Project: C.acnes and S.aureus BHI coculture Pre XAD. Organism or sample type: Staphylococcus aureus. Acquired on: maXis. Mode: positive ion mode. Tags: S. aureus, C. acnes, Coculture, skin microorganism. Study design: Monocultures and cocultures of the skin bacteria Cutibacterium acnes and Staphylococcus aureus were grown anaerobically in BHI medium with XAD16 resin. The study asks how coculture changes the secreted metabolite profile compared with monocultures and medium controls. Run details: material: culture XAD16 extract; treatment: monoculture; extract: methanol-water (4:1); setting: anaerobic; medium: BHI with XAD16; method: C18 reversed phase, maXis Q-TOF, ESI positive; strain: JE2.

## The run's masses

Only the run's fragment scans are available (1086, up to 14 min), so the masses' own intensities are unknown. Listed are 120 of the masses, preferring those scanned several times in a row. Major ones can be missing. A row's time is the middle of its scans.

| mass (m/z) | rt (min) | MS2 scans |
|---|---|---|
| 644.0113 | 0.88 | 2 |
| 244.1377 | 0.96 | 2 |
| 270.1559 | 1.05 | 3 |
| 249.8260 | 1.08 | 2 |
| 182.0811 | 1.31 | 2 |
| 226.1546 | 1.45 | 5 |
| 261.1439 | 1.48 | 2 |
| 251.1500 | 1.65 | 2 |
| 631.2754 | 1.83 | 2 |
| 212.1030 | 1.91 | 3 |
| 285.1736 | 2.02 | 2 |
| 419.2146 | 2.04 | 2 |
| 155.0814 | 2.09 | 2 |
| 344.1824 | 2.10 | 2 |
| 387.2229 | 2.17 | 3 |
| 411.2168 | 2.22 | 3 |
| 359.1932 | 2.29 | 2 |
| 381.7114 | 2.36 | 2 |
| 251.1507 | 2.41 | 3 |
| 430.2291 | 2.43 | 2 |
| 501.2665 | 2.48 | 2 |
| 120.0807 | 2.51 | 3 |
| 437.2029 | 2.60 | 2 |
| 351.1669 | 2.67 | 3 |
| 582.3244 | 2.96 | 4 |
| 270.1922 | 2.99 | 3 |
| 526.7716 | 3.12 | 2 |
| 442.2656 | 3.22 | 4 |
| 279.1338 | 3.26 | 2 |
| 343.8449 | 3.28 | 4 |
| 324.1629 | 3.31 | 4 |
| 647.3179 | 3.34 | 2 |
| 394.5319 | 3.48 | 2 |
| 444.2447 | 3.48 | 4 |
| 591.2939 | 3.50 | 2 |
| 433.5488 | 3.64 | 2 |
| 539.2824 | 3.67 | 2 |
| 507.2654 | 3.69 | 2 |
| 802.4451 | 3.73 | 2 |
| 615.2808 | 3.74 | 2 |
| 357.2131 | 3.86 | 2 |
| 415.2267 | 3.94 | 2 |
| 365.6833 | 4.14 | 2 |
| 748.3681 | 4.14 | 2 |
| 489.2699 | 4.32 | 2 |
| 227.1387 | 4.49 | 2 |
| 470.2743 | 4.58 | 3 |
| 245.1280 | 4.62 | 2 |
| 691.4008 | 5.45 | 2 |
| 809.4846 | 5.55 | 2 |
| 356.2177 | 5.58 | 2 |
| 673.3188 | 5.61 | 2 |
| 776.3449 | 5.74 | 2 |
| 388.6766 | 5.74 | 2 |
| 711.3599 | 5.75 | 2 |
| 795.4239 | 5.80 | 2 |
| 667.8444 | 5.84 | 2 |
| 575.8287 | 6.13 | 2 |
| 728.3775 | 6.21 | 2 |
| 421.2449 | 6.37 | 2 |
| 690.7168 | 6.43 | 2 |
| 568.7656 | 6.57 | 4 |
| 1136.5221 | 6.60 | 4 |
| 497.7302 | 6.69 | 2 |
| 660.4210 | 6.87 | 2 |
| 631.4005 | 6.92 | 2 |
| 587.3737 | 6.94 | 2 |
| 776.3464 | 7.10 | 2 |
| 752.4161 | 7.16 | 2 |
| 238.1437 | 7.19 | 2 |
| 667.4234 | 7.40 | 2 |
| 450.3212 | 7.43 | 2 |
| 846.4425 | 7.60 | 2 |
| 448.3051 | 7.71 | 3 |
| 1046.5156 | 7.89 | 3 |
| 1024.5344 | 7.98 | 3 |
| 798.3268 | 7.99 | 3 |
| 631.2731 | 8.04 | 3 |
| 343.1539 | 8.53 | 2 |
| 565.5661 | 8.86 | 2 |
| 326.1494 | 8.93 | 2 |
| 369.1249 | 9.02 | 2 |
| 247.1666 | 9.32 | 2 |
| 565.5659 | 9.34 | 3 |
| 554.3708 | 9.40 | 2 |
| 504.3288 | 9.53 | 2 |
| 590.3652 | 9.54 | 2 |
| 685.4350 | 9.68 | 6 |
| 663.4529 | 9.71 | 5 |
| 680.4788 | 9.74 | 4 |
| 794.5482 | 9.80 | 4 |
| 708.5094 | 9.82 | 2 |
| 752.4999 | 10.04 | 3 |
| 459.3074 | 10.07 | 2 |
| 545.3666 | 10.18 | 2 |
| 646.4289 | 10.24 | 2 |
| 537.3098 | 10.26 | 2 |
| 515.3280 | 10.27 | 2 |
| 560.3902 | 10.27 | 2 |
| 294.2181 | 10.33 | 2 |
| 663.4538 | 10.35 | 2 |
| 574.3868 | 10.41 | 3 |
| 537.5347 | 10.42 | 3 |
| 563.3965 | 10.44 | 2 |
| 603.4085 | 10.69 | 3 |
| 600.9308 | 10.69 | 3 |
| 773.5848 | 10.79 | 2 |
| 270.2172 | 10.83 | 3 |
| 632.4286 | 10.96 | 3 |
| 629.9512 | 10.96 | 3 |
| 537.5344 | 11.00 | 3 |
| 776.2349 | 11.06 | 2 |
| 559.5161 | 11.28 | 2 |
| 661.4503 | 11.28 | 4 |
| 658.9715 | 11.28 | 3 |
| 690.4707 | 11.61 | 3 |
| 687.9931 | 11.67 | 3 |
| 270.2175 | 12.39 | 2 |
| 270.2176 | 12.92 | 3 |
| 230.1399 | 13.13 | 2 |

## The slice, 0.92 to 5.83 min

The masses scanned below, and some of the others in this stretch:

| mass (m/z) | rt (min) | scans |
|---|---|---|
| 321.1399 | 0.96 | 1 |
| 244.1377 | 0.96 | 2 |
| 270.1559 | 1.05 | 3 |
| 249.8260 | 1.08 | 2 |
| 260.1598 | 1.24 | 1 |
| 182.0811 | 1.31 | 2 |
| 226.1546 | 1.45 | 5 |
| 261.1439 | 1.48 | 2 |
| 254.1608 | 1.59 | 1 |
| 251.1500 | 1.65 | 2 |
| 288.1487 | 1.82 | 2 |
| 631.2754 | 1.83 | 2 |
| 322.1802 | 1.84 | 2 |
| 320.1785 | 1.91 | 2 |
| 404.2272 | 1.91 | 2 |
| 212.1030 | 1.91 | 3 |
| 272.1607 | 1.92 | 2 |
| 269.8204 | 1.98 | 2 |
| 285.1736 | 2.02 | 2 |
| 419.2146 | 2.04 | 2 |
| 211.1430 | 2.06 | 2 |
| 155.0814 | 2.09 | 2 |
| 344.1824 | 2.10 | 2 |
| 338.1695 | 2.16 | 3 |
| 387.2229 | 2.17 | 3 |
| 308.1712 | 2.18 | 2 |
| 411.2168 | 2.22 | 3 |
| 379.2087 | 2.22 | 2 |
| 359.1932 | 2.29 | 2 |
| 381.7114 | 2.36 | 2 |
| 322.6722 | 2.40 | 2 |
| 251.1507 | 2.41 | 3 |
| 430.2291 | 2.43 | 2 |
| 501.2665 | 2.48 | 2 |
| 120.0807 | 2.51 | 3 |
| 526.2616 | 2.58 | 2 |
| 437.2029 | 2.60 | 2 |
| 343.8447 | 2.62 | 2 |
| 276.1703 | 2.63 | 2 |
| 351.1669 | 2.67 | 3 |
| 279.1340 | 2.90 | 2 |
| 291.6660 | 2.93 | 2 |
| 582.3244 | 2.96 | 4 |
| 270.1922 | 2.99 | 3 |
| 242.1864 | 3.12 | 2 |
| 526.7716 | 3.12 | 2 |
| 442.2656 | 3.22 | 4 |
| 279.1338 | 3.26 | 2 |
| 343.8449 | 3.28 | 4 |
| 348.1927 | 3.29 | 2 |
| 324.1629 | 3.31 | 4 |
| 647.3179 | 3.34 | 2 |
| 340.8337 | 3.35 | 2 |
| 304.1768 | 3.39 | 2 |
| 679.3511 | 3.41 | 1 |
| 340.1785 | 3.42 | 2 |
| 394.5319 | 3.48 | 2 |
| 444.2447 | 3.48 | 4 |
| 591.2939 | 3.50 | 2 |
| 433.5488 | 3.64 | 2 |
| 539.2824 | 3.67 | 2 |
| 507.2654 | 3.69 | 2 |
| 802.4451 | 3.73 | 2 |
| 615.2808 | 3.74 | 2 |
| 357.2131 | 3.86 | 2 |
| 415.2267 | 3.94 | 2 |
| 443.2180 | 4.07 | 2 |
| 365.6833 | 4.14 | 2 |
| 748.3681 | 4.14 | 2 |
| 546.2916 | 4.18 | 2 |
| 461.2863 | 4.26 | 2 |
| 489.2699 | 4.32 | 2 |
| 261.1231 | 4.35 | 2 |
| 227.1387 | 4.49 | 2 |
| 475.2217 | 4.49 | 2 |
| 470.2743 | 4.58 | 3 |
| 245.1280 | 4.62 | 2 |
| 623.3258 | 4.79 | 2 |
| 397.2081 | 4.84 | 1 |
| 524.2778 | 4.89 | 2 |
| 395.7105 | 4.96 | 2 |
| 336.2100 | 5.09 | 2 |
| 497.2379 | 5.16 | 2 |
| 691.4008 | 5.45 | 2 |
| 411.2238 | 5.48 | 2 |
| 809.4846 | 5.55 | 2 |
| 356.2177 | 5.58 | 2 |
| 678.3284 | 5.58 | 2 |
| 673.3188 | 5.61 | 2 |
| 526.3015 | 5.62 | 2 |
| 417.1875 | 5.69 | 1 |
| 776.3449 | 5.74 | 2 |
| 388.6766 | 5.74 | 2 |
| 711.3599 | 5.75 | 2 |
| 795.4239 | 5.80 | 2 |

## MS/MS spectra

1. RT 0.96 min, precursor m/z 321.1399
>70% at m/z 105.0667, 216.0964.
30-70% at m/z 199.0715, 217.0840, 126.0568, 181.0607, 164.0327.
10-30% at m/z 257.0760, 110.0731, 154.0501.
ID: Ion C11H21N4O7+, likely [M+H]+ of C11H20N4O7; structure open. Likely class: Polypeptides.
Assigned peaks:
  m/z 105.0667 C3H9N2O2+
  m/z 154.0501 C7H8NO3+ (loss of C4H13N3O4)
  m/z 181.0607 C8H9N2O3+
  m/z 199.0715 C8H11N2O4+ (loss of C3H10N2O3)
  m/z 257.0760 C10H13N2O6+
Possible structures for C11H20N4O7 [M+H]+ (probability):
  35% Ser-Gln-Ser, NC(=O)CCC(NC(=O)C(N)CO)C(=O)NC(CO)C(=O)O
  65% something else

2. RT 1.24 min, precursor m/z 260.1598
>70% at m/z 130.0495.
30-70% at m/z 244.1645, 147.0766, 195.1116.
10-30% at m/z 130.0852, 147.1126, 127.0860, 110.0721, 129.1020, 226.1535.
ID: Ion C11H22N3O4+, likely [M+H]+ of C11H21N3O4; structure open. Likely class: Carboxylic acids and derivatives.
Assigned peaks:
  m/z 110.0721 C5H8N3+ (loss of C6H14O4)
  m/z 127.0860 C6H11N2O+ (loss of C5H11NO3)
  m/z 129.1020 C6H13N2O+ (loss of C5H9NO3)
  m/z 130.0495 C5H8NO3+ (loss of C6H14N2O)
  m/z 147.0766 C5H11N2O3+ (loss of C6H11NO)
  m/z 147.1126 C6H15N2O2+ (loss of C5H7NO2)

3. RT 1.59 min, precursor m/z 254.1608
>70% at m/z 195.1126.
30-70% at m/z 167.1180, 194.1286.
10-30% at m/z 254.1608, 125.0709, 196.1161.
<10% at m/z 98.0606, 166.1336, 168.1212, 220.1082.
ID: Composition C11H20N5O2+; not identified further. Likely class: Carboxylic acids and derivatives.
Assigned peaks:
  m/z 98.0606 C5H8NO+ (loss of C6H12N4O)
  m/z 125.0709 C6H9N2O+ (loss of C5H11N3O)
  m/z 166.1336 C9H16N3+ (loss of C2H4N2O2)
  m/z 167.1180 C9H15N2O+ (loss of C2H5N3O)
  m/z 194.1286 C10H16N3O+ (loss of CH4N2O)
  m/z 195.1126 C10H15N2O2+ (loss of CH5N3)
  m/z 254.1608 C11H20N5O2+ (precursor)

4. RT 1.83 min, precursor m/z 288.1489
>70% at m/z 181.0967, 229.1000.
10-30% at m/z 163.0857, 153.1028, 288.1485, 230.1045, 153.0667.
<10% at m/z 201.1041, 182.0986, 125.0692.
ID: Ion C11H22N5O2S+, likely [M+H]+ of C11H21N5O2S; structure open.
Assigned peaks:
  m/z 153.0667 C7H9N2O2+ (loss of C4H13N3S)
  m/z 153.1028 C8H13N2O+ (loss of C3H9N3OS)
  m/z 181.0967 C9H13N2O2+ (loss of C2H9N3S)
  m/z 229.1000 C10H17N2O2S+ (loss of CH5N3)
  m/z 288.1485 C11H22N5O2S+ (precursor)
Possible structures for C11H21N5O2S [M+H]+ (probability):
  20% CSCCC1NC(=O)C(CCCNC(=N)N)NC1=O (in silico)
  80% something else

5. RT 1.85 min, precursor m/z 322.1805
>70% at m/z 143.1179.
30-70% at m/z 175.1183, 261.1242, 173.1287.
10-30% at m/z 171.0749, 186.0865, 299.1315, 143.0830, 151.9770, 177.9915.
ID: Small ions: 173.1287 C8H17N2O2+, 143.1179 C7H15N2O+. Formula: undetermined. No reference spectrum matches.

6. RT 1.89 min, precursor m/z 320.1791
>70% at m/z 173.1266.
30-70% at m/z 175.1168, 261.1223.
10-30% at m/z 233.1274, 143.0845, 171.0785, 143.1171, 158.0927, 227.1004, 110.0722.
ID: Formula: undetermined. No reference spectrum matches.

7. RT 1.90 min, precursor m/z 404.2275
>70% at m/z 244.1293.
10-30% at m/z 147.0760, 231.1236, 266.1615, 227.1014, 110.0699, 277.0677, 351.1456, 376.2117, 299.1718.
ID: Small ions: 147.0760 C5H11N2O3+. Formula: undetermined. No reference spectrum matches.

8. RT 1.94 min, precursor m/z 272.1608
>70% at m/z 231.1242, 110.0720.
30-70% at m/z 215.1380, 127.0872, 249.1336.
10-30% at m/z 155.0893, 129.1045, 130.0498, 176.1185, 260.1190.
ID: Ion C12H22N3O4+, likely [M+H]+ of C12H21N3O4; structure open.

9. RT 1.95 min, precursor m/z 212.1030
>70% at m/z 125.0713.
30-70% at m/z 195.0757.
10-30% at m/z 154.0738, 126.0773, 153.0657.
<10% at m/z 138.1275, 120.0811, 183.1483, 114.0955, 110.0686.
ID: Ion C9H14N3O3+, likely [M+H]+ of C9H13N3O3; structure open. Likely class: Carboxylic acids and derivatives.
Assigned peaks:
  m/z 120.0811 C8H10N+ (loss of CH4N2O3)
  m/z 125.0713 C6H9N2O+ (loss of C3H5NO2)
  m/z 153.0657 C7H9N2O2+ (loss of C2H5NO)
  m/z 154.0738 C7H10N2O2+•
  m/z 195.0757 C9H11N2O3+ (loss of NH3)
Possible structures for C9H13N3O3 [M+H]+ (probability):
  6% NC(=O)CC1NC(=O)C2CCCN2C1=O (in silico)
  4% 2-amino-3-(4,6-dimethyl-2-oxopyrimidin-1-yl)propanoic acid, Cc1cc(C)n(CC(N)C(=O)O)c(=O)n1
  90% something else

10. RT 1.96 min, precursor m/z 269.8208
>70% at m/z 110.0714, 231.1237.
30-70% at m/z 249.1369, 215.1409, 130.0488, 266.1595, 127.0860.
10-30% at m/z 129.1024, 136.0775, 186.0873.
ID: Formula: undetermined. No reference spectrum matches.

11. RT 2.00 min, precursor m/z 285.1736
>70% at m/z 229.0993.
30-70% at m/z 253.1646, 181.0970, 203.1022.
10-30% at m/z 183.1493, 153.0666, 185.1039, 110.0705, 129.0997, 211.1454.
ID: Formula: undetermined. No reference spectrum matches.

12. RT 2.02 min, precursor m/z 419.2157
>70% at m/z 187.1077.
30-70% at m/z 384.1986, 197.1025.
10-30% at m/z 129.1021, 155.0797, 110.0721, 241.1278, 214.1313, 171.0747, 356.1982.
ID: Formula: undetermined. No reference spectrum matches.

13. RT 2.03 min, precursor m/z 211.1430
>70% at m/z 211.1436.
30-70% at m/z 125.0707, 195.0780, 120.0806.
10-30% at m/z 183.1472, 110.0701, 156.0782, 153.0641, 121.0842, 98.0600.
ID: Composition C11H19N2O2+; not identified further. This scan alone may not settle the call.

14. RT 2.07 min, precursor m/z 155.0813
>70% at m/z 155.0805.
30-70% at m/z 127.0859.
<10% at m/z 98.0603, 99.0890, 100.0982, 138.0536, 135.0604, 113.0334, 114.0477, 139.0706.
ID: Tentatively Cyclo-prolylglycine, O=C1NCC(=O)N2CCCC12 or a related isomer (C7H10N2O2, [M+H]+). Likely class: Carboxylic acids and derivatives. This scan alone may not settle the call.
Assigned peaks:
  m/z 98.0603 C5H8NO+ (loss of C2H3NO)
  m/z 127.0859 C6H11N2O+ (loss of CO)
  m/z 155.0805 C7H11N2O2+ (precursor)

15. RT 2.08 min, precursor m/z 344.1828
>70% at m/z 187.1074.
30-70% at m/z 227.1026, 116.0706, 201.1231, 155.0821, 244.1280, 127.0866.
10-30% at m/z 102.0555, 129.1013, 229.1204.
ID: Best ion formula, uncertain: C15H26N3O6+.
Assigned peaks:
  m/z 102.0555 C4H8NO2+
  m/z 116.0706 C5H10NO2+
  m/z 127.0866 C6H11N2O+
  m/z 155.0821 C7H11N2O2+ (loss of C8H15NO4)
  m/z 187.1074 C8H15N2O3+ (loss of C7H11NO3)
  m/z 201.1231 C9H17N2O3+ (loss of C6H9NO3)
  m/z 227.1026 C10H15N2O4+ (loss of C5H11NO2)
  m/z 229.1204 C13H15N3O+•

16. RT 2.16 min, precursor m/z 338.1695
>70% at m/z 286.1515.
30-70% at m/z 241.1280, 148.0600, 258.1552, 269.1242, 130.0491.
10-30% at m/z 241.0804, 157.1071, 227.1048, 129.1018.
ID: Formula: undetermined. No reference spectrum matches.

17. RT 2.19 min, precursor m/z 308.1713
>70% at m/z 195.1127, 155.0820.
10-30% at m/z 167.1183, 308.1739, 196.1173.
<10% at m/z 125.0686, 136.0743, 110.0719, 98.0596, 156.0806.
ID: Small ions: 167.1183 C9H15N2O+, 155.0820 C7H11N2O2+. Formula candidates: C14H22N5O3+, score 0.25. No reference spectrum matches.

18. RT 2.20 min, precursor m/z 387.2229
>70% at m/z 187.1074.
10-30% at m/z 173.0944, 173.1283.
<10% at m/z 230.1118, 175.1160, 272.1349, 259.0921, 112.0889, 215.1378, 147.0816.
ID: Best ion formula, uncertain: C17H31N4O6+.
Assigned peaks:
  m/z 147.0816 C10H11O+
  m/z 173.0944 C10H11N3+•
  m/z 173.1283 C8H17N2O2+
  m/z 187.1074 C8H15N2O3+
  m/z 259.0921 C10H15N2O6+ (loss of C7H16N2)
Possible structures for C17H30N4O6 [M+H]+ (probability):
  10% CC(C)C(NC(=O)C(N)C(C)O)C(=O)N1CCCC1C(=O)N(C)CC(=O)O
  4% CC(NC(=O)C1CCCN1C(=O)C(NC(=O)C(N)C(C)O)C(C)C)C(=O)O (in silico)
  86% something else

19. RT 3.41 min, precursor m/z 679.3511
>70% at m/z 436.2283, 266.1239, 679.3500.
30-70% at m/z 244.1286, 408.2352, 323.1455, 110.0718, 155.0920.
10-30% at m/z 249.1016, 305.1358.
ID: Ion C29H47N10O9+, likely [M+H]+ of C29H46N10O9; structure open. Likely class: Polypeptides.
Assigned peaks:
  m/z 110.0718 C5H8N3+
  m/z 155.0920 C6H11N4O+
  m/z 244.1286 C10H18N3O4+
  m/z 249.1016 C16H13N2O+
  m/z 679.3500 C29H47N10O9+ (precursor)
Possible structures for C29H46N10O9 [M+H]+ (probability):
  46% CC(C)CC(NC(=O)CNC(=O)C(CCC(N)=O)NC(=O)C(N)Cc1cnc[nH]1)C(=O)N1CCCC1C(=O)NC(CCC(N)=O)C(=O)O
  5% CCC(C)C(NC(=O)CNC(=O)C(CCC(N)=O)NC(=O)C(N)Cc1cnc[nH]1)C(=O)N1CCCC1C(=O)NC(CCC(N)=O)C(=O)O (in silico)
  49% something else

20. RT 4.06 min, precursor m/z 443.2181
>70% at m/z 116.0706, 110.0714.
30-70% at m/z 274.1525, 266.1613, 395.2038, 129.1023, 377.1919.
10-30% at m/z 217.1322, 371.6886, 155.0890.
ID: Small ions: 129.1023 C6H13N2O+, 116.0706 C5H10NO2+, 110.0714 C5H8N3+. Formula: undetermined. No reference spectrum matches.

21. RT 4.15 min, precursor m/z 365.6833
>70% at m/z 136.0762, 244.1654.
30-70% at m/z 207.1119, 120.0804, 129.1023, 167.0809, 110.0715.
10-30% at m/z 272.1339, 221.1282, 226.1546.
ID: Small ions: 136.0762 C8H10NO+, 129.1023 C6H13N2O+, 120.0804 C8H10N+, 110.0715 C5H8N3+. Formula: undetermined. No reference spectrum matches.

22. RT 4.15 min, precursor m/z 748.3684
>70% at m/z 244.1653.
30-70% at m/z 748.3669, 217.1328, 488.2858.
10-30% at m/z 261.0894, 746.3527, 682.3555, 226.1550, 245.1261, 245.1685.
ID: Likely CSCCC(NC(=O)C(N)CCC(=O)O)C(=O)N1CCCC1C(=O)NC(Cc1ccccc1)C(=O)N1CCCC1C(=O)NC(CCCCN)C(=O)O or a close isomer (C35H53N7O9S, [M+H]+). Likely class: Polypeptides.
Assigned peaks:
  m/z 217.1328 C11H15N5+•
  m/z 226.1550 C11H20N3O2+
  m/z 244.1653 C11H22N3O3+
  m/z 682.3555 C34H48N7O8+
  m/z 748.3669 C35H54N7O9S+ (precursor)

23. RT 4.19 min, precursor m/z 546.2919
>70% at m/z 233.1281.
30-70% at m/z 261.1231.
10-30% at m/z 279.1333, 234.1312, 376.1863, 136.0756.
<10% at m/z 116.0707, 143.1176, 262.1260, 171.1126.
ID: Tentatively CC(N)C(=O)NC(C(=O)N1CCCC1C(=O)NC(Cc1ccc(O)cc1)C(=O)N1CCCC1C(=O)O)C(C)C or a related isomer (C27H39N5O7, [M+H]+). Likely class: Polypeptides.
Assigned peaks:
  m/z 116.0707 C5H10NO2+
  m/z 136.0756 C8H10NO+
  m/z 143.1176 C7H15N2O+
  m/z 171.1126 C8H15N2O2+
  m/z 233.1281 C13H17N2O2+
  m/z 261.1231 C14H17N2O3+
  m/z 376.1863 C19H26N3O5+ (loss of C8H14N2O2)

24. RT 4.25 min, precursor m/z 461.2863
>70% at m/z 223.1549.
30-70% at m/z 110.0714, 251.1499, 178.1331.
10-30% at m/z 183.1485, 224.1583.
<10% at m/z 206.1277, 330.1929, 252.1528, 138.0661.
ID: Small ions: 138.0661 C6H8N3O+, 110.0714 C5H8N3+. Formula: undetermined. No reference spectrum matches.

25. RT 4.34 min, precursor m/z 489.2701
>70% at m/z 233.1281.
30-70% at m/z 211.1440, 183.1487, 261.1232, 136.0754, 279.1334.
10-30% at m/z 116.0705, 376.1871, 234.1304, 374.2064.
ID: Tentatively CC(C)CC(N)C(=O)N1CCCC1C(=O)NC(Cc1ccc(O)cc1)C(=O)N1CCCC1C(=O)O or a related isomer (C25H36N4O6, [M+H]+). Likely class: Polypeptides.
Assigned peaks:
  m/z 116.0705 C5H10NO2+
  m/z 136.0754 C8H10NO+
  m/z 183.1487 C10H19N2O+
  m/z 211.1440 C11H19N2O2+
  m/z 233.1281 C13H17N2O2+
  m/z 261.1232 C14H17N2O3+
  m/z 279.1334 C14H19N2O4+
  m/z 374.2064 C20H28N3O4+ (loss of C5H9NO2)
  m/z 376.1871 C19H26N3O5+ (loss of C6H11NO)
Possible structures for C25H36N4O6 [M+H]+ (probability):
  34% CC(C)CC(N)C(=O)N1CCCC1C(=O)NC(Cc1ccc(O)cc1)C(=O)N1CCCC1C(=O)O
  6% CCC(C)C(N)C(=O)N1CCCC1C(=O)NC(Cc1ccc(O)cc1)C(=O)N1CCCC1C(=O)O (in silico)
  60% something else

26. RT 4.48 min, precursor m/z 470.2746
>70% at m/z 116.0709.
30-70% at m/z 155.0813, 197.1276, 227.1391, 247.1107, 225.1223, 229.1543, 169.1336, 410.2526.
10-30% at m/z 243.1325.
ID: Small ions: 116.0709 C5H10NO2+. Formula: undetermined. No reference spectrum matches.

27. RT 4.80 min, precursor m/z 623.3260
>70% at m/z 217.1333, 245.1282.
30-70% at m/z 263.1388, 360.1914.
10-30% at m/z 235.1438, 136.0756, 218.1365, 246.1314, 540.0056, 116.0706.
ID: Small ions: 116.0706 C5H10NO2+. Formula: undetermined. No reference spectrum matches.

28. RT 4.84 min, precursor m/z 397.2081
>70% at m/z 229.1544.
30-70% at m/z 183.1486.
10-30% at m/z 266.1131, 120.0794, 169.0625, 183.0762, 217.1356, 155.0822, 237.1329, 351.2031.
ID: Ion C18H29N4O6+, likely [M+H]+ of C18H28N4O6; structure open. Likely class: Polypeptides.
Assigned peaks:
  m/z 155.0822 C7H11N2O2+
  m/z 183.0762 C8H11N2O3+
  m/z 183.1486 C10H19N2O+
  m/z 229.1544 C11H21N2O3+ (loss of C7H8N2O3)
  m/z 237.1329 C10H21O6+ (loss of C8H8N4)
  m/z 266.1131 C12H16N3O4+ (loss of C6H13NO2)
  m/z 351.2031 C17H27N4O4+ (loss of CH2O2)
Possible structures for C18H28N4O6 [M+H]+ (probability):
  12% CCC(C)C(NC(=O)C1CCCN1C(=O)CNC(=O)C1CCC(=O)N1)C(=O)O (in silico)
  6% CC(C)CC(NC(=O)C1CCCN1C(=O)CNC(=O)C1CCC(=O)N1)C(=O)O (in silico)
  82% something else

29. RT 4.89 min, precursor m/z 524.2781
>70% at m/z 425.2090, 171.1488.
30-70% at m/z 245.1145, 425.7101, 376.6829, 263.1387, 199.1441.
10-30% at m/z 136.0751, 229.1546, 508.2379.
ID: Formula: undetermined. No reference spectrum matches.

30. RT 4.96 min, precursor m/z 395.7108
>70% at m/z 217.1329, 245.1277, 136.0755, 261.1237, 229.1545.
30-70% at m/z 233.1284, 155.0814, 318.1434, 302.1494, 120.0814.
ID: Small ions: 120.0814 C8H10N+. Formula: undetermined. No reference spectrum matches.

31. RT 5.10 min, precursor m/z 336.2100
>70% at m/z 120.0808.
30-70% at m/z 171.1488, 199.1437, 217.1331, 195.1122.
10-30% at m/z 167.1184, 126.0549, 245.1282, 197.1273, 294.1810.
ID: Small ions: 167.1184 C9H15N2O+, 126.0549 C6H8NO2+, 120.0808 C8H10N+. Formula: undetermined. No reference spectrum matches.

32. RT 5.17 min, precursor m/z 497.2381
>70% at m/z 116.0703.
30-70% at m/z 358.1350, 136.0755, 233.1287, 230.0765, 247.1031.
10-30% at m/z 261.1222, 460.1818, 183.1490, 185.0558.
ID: Small ions: 116.0703 C5H10NO2+. Formula: undetermined. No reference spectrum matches.

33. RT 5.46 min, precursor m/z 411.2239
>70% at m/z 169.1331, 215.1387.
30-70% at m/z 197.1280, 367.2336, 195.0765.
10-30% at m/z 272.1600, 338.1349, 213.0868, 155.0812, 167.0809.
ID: Formula candidates: C19H31N4O6+, score 0.13. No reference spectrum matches.

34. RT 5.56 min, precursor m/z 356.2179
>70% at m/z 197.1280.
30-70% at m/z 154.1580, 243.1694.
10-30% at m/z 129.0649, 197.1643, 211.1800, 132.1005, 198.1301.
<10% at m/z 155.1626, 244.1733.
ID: Best ion formula, uncertain: C17H30N3O5+. This scan alone may not settle the call.

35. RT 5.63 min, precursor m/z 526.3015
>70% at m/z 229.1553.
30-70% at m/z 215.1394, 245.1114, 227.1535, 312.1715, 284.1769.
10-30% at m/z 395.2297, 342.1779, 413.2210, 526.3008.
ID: Formula: undetermined. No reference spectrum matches.

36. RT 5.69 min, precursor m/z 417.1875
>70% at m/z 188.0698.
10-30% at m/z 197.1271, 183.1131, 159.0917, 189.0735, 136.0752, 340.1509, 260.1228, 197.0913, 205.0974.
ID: Small ions: 159.0917 C10H11N2+. Formula candidates: C19H25N6O5+, score 0.15. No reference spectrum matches.

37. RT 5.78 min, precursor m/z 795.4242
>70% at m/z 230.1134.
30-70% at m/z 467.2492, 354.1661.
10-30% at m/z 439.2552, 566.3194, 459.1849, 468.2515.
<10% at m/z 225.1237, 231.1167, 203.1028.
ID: Ion C36H59N8O12+, likely [M+H]+ of C36H58N8O12; structure open.
Assigned peaks:
  m/z 203.1028 C8H15N2O4+
  m/z 225.1237 C11H17N2O3+
  m/z 230.1134 C9H16N3O4+
  m/z 354.1661 C16H24N3O6+
Possible structures for C36H58N8O12 [M+H]+ (probability):
  8% CCC(C)C(NC(=O)C(CCC(=O)O)NC(=O)C(CC(C)C)NC(=O)C1CCC(=O)N1)C(=O)NC(C(=O)N1CCCC1C(=O)NC(CC(N)=O)C(=O)O)C(C)C (in silico)
  3% CCC(C)C(NC(=O)C1CCC(=O)N1)C(=O)NC(CCC(=O)O)C(=O)NC(C(=O)NC(C(=O)N1CCCC1C(=O)NC(CC(N)=O)C(=O)O)C(C)C)C(C)CC (in silico)
  89% something else

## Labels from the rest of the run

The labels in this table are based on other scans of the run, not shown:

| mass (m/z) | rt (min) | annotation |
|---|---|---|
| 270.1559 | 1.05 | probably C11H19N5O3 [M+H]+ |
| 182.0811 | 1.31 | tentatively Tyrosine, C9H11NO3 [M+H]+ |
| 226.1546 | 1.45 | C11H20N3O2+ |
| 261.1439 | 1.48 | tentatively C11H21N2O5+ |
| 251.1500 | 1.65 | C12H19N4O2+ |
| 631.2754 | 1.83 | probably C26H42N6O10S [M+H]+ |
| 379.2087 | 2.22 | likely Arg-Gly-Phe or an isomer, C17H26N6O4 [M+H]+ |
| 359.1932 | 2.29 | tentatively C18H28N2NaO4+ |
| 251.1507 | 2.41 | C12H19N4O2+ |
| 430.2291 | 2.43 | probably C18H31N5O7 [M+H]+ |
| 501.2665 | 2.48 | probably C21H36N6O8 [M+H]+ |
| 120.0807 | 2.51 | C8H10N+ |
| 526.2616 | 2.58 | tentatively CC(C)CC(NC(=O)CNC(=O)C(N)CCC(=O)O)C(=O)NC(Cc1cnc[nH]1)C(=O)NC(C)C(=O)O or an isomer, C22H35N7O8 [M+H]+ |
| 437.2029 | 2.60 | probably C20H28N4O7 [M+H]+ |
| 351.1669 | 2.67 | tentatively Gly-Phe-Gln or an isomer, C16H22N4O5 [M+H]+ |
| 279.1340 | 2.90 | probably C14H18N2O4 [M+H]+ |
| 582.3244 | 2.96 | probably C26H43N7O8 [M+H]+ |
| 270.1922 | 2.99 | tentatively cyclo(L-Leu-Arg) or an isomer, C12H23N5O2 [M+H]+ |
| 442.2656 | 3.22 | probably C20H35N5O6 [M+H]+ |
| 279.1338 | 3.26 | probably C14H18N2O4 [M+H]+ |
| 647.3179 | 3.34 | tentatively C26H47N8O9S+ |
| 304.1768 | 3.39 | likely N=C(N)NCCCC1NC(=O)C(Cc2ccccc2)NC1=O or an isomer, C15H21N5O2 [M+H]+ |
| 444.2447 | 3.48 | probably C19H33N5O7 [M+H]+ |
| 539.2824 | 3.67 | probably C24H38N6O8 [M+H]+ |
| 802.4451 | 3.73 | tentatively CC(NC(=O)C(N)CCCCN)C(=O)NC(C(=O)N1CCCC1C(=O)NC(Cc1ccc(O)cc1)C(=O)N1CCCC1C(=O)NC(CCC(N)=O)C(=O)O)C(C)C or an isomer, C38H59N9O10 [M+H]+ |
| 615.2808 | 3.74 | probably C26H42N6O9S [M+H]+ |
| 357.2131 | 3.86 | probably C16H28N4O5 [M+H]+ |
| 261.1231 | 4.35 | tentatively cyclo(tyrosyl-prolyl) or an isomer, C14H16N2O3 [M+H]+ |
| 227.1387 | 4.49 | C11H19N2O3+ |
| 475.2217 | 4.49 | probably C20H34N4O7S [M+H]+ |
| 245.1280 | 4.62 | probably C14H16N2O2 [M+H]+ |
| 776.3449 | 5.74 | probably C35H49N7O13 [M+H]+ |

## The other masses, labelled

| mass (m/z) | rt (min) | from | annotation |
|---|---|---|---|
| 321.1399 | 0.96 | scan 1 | probably C11H20N4O7 [M+H]+ |
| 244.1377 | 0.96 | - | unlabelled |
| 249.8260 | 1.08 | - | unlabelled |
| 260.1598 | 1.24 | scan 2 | probably C11H21N3O4 [M+H]+ |
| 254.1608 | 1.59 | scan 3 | C11H20N5O2+ |
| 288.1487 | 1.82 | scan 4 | probably C11H21N5O2S [M+H]+ |
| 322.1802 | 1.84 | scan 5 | unlabelled |
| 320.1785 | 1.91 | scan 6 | unlabelled |
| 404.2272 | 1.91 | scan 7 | unlabelled |
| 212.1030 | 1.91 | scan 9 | probably C9H13N3O3 [M+H]+ |
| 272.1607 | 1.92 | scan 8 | probably C12H21N3O4 [M+H]+ |
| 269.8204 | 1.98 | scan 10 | unlabelled |
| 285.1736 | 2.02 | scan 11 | unlabelled |
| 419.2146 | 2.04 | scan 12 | unlabelled |
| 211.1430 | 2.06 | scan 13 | probably C11H19N2O2+ |
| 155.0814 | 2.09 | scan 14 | tentatively Cyclo-prolylglycine or an isomer, C7H10N2O2 [M+H]+ |
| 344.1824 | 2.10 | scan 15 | tentatively C15H26N3O6+ |
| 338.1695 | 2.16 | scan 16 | unlabelled |
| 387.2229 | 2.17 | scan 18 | tentatively C17H31N4O6+ |
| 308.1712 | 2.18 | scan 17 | unlabelled |
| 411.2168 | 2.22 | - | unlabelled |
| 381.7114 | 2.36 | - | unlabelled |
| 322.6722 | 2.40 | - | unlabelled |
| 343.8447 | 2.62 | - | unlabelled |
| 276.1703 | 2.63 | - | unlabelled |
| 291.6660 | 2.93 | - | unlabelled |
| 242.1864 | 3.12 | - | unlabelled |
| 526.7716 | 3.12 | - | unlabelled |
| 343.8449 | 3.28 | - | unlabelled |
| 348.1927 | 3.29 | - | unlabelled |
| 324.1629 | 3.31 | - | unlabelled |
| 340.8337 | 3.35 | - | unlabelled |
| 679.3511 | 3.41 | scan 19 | probably C29H46N10O9 [M+H]+ |
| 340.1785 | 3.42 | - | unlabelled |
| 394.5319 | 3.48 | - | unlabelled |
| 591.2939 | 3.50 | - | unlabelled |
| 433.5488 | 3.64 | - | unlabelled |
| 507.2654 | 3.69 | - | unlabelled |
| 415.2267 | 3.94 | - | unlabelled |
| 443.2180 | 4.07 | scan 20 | unlabelled |
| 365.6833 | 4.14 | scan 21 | unlabelled |
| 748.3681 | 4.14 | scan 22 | likely CSCCC(NC(=O)C(N)CCC(=O)O)C(=O)N1CCCC1C(=O)NC(Cc1ccccc1)C(=O)N1CCCC1C(=O)NC(CCCCN)C(=O)O or an isomer, C35H53N7O9S [M+H]+ |
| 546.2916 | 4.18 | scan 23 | tentatively CC(N)C(=O)NC(C(=O)N1CCCC1C(=O)NC(Cc1ccc(O)cc1)C(=O)N1CCCC1C(=O)O)C(C)C or an isomer, C27H39N5O7 [M+H]+ |
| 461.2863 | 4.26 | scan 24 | unlabelled |
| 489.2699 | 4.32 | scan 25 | tentatively CC(C)CC(N)C(=O)N1CCCC1C(=O)NC(Cc1ccc(O)cc1)C(=O)N1CCCC1C(=O)O or an isomer, C25H36N4O6 [M+H]+ |
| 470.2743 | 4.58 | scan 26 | unlabelled |
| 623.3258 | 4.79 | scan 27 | unlabelled |
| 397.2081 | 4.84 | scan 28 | probably C18H28N4O6 [M+H]+ |
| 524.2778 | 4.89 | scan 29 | unlabelled |
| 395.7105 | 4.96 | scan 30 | unlabelled |
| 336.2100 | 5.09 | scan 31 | unlabelled |
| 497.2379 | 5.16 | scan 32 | unlabelled |
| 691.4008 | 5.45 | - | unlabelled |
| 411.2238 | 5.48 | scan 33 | unlabelled |
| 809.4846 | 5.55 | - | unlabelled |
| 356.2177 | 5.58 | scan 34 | tentatively C17H30N3O5+ |
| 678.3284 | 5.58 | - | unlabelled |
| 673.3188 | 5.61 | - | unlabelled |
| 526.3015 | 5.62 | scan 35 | unlabelled |
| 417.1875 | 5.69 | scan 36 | unlabelled |
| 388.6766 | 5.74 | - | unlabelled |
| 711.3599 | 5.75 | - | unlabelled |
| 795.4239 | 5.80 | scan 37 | probably C36H58N8O12 [M+H]+ |